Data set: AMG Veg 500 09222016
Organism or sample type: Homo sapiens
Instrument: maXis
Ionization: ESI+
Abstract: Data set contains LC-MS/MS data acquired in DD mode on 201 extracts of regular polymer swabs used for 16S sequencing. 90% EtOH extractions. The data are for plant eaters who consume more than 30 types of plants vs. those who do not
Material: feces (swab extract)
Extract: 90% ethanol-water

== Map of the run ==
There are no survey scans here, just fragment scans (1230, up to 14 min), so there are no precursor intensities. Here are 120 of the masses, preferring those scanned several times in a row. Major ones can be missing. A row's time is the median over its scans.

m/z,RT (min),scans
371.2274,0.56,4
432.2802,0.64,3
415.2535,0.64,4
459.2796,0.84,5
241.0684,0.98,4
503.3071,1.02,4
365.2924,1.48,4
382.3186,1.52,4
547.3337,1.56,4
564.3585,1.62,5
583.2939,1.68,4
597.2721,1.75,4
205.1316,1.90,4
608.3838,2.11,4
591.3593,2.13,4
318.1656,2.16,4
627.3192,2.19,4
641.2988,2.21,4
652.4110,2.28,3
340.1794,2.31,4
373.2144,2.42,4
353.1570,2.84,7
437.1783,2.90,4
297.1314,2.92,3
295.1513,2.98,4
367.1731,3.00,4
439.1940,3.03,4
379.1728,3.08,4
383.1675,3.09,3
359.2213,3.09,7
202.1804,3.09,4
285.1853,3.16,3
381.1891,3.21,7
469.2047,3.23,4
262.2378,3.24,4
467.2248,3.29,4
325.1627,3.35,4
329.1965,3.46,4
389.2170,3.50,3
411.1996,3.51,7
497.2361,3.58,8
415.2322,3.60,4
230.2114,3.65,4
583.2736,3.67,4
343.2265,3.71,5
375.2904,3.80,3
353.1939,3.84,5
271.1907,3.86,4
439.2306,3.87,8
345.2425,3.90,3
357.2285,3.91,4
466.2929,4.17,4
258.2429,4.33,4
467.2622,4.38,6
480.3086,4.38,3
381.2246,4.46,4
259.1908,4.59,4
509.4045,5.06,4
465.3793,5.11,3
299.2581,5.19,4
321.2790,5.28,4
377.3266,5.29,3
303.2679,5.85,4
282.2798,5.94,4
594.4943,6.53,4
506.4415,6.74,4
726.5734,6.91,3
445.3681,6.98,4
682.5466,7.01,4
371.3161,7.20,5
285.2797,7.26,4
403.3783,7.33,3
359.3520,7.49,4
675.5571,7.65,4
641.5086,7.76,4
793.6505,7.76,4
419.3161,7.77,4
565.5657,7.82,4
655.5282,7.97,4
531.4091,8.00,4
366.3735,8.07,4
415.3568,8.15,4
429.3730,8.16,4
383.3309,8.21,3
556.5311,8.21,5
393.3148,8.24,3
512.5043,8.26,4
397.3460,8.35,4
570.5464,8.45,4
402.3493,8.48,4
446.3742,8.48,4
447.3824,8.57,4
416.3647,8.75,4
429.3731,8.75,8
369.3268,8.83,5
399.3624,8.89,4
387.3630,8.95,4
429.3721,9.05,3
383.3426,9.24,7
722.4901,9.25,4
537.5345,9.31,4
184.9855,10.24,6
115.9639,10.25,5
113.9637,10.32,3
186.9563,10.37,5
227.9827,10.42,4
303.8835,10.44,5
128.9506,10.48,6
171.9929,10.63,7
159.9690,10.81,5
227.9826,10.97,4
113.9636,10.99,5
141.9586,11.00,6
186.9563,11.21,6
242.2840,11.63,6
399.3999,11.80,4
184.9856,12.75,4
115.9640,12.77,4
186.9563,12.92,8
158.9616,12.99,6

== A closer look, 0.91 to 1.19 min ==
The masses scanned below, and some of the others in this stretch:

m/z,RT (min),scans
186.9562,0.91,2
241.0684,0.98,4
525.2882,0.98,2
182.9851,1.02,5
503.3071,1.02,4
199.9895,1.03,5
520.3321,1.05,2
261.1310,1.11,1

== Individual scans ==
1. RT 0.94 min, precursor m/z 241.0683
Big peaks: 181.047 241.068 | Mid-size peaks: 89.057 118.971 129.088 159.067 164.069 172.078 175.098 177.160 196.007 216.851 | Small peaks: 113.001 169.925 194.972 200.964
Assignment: Tentatively triacetin, CC(=O)OCC(COC(C)=O)OC(C)=O or a related isomer (C9H14O6, [M+Na]+).

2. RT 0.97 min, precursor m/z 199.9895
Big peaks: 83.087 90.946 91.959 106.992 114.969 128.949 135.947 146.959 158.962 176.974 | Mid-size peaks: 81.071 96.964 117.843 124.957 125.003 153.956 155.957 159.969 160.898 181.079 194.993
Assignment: Reads as inorganic or metal-containing ion.

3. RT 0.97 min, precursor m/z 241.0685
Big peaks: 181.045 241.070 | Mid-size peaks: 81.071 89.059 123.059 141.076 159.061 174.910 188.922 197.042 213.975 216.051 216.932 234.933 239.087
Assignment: Tentative composition C9H14NaO6+.

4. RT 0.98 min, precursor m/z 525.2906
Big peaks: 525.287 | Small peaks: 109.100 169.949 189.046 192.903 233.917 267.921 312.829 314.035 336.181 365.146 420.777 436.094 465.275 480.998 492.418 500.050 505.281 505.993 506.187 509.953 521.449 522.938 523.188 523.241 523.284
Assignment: Composition C22H46NaO12+; not identified further. Another ion of the same compound would help confirm this.

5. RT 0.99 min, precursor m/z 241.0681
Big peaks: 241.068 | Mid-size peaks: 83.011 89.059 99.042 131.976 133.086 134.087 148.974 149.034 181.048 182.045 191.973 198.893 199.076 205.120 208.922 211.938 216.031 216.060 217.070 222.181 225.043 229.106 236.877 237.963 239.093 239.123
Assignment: Tentative composition C9H14NaO6+.

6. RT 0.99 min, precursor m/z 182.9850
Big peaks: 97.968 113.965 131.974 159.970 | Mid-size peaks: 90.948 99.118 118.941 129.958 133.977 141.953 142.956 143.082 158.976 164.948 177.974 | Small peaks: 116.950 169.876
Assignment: Reads as inorganic or metal-containing ion.

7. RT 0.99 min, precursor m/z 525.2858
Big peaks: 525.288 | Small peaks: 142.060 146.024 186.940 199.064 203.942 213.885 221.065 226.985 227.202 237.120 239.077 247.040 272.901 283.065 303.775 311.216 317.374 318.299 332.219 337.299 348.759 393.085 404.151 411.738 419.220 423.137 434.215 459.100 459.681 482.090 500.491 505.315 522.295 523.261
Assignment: Composition C22H46NaO12+; not identified further. Another ion of the same compound would help confirm this.

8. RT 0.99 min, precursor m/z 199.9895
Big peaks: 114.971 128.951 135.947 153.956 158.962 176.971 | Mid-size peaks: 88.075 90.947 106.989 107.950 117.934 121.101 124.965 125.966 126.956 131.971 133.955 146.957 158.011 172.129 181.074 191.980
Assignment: Reads as inorganic or metal-containing ion.

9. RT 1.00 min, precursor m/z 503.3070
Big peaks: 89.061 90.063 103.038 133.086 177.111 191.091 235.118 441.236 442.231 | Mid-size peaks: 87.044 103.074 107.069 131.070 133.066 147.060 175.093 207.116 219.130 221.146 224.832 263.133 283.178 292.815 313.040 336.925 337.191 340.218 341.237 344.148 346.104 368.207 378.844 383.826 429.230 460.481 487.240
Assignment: Composition C22H47O12+; not identified further.

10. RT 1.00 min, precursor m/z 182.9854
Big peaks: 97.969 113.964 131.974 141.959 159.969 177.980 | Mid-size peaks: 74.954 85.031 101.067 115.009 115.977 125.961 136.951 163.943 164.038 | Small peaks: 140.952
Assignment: Reads as inorganic or metal-containing ion.

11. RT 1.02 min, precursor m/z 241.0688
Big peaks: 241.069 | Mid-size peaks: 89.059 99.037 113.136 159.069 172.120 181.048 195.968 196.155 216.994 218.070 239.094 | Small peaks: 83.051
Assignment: Tentatively triacetin, CC(=O)OCC(COC(C)=O)OC(C)=O or a related isomer (C9H14O6, [M+Na]+).

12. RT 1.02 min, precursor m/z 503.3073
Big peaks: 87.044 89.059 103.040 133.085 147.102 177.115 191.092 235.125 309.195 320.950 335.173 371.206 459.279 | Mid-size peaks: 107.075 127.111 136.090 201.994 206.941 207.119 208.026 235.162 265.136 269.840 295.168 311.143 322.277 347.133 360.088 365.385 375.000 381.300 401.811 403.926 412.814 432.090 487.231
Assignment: [M+H]+ of C22H46O12, probably undecaethylene glycol, OCCOCCOCCOCCOCCOCCOCCOCCOCCOCCOCCO. Some main peaks are unassigned, so the spectrum may be mixed.

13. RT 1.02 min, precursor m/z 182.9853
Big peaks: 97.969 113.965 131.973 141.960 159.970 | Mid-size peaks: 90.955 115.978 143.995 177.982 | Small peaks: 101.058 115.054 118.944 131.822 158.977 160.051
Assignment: Reads as inorganic or metal-containing ion.

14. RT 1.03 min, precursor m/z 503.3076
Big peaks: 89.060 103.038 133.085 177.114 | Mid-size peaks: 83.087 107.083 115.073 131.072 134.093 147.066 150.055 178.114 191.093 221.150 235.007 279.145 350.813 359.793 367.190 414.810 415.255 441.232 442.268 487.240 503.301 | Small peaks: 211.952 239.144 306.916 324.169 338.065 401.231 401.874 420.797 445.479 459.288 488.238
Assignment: [M+H]+ of C22H46O12, probably undecaethylene glycol, OCCOCCOCCOCCOCCOCCOCCOCCOCCOCCOCCO. Class: Organooxygen compounds.
Ranked candidates for C22H46O12 [M+H]+: undecaethylene glycol, OCCOCCOCCOCCOCCOCCOCCOCCOCCOCCOCCO (0.83); something else (0.17)
Assigned peaks: 503.301 C22H47O12+ (precursor); 441.232 C19H37O11+; 415.255 C18H39O10+ from *OCCOCCOCCOCCOCCOCCOCCOCCOCCO; 239.144 C17H19O+; 147.066 C6H11O4+; 133.085 C6H13O3+ from *CCOCCOCCO; 103.038 C4H7O3+; 89.060 C4H9O2+ from *CCOCCO

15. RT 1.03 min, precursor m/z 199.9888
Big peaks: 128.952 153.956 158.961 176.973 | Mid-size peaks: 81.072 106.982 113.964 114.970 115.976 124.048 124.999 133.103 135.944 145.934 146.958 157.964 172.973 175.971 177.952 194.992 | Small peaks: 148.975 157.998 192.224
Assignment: Reads as inorganic or metal-containing ion.

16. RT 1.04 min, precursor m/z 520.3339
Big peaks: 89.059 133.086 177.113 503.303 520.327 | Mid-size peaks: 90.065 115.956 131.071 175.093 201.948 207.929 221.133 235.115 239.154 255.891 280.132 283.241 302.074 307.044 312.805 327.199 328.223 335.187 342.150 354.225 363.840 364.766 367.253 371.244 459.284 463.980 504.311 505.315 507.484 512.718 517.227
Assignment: Elutes with scan 12, and together they fit one molecule, C22H46O12, as [M+H]+ there and [M+NH4]+ here. [M+NH4]+ of C22H46O12, probably undecaethylene glycol, OCCOCCOCCOCCOCCOCCOCCOCCOCCOCCOCCO. Class: Organooxygen compounds.
Ranked candidates for C22H46O12 [M+NH4]+: undecaethylene glycol, OCCOCCOCCOCCOCCOCCOCCOCCOCCOCCOCCO (0.83); something else (0.17)
Assigned peaks: 520.327 C22H50NO12+ (precursor); 503.303 C22H47O12+ (loss of NH3); 371.244 C20H35O6+; 283.241 C21H31+; 221.133 C17H17+; 177.113 C8H17O4+ from *CCOCCOCCOCCO; 133.086 C6H13O3+ from *CCOCCOCCO; 131.071 C6H11O3+

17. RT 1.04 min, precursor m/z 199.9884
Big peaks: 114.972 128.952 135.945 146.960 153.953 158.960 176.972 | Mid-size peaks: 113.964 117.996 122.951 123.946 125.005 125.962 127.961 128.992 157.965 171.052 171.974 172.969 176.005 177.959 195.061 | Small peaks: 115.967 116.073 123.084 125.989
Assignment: Reads as inorganic or metal-containing ion.

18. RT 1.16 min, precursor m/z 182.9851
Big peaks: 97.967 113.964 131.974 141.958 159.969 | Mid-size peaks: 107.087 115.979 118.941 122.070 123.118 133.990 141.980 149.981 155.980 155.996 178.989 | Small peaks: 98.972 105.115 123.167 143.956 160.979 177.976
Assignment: Reads as inorganic or metal-containing ion.

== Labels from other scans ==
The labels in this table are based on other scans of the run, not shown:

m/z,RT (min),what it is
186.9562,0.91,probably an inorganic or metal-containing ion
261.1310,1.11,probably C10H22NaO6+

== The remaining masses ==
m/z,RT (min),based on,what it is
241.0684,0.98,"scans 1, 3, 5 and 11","tentatively triacetin or an isomer, C9H14O6 [M+Na]+"
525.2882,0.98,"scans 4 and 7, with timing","probably [M+Na]+ of the molecule that gives 503.3071 (likely undecaethylene glycol), usually a lab contaminant"
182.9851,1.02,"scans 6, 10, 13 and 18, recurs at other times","probably an inorganic or metal-containing ion (perhaps background, or a peak's tail)"
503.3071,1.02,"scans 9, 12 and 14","likely undecaethylene glycol, C22H46O12 [M+H]+ (the spectrum may be mixed), usually a lab contaminant"
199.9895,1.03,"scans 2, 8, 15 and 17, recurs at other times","probably an inorganic or metal-containing ion (perhaps background, or a peak's tail)"
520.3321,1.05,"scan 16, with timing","probably [M+NH4]+ of the molecule that gives 503.3071 (likely undecaethylene glycol), usually a lab contaminant"

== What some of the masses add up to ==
- At 1.02 min, 3 masses probably come from one molecule, likely undecaethylene glycol (C22H46O12), usually a lab contaminant: 503.3071 [M+H]+, 525.2882 [M+Na]+ and 520.3321 [M+NH4]+.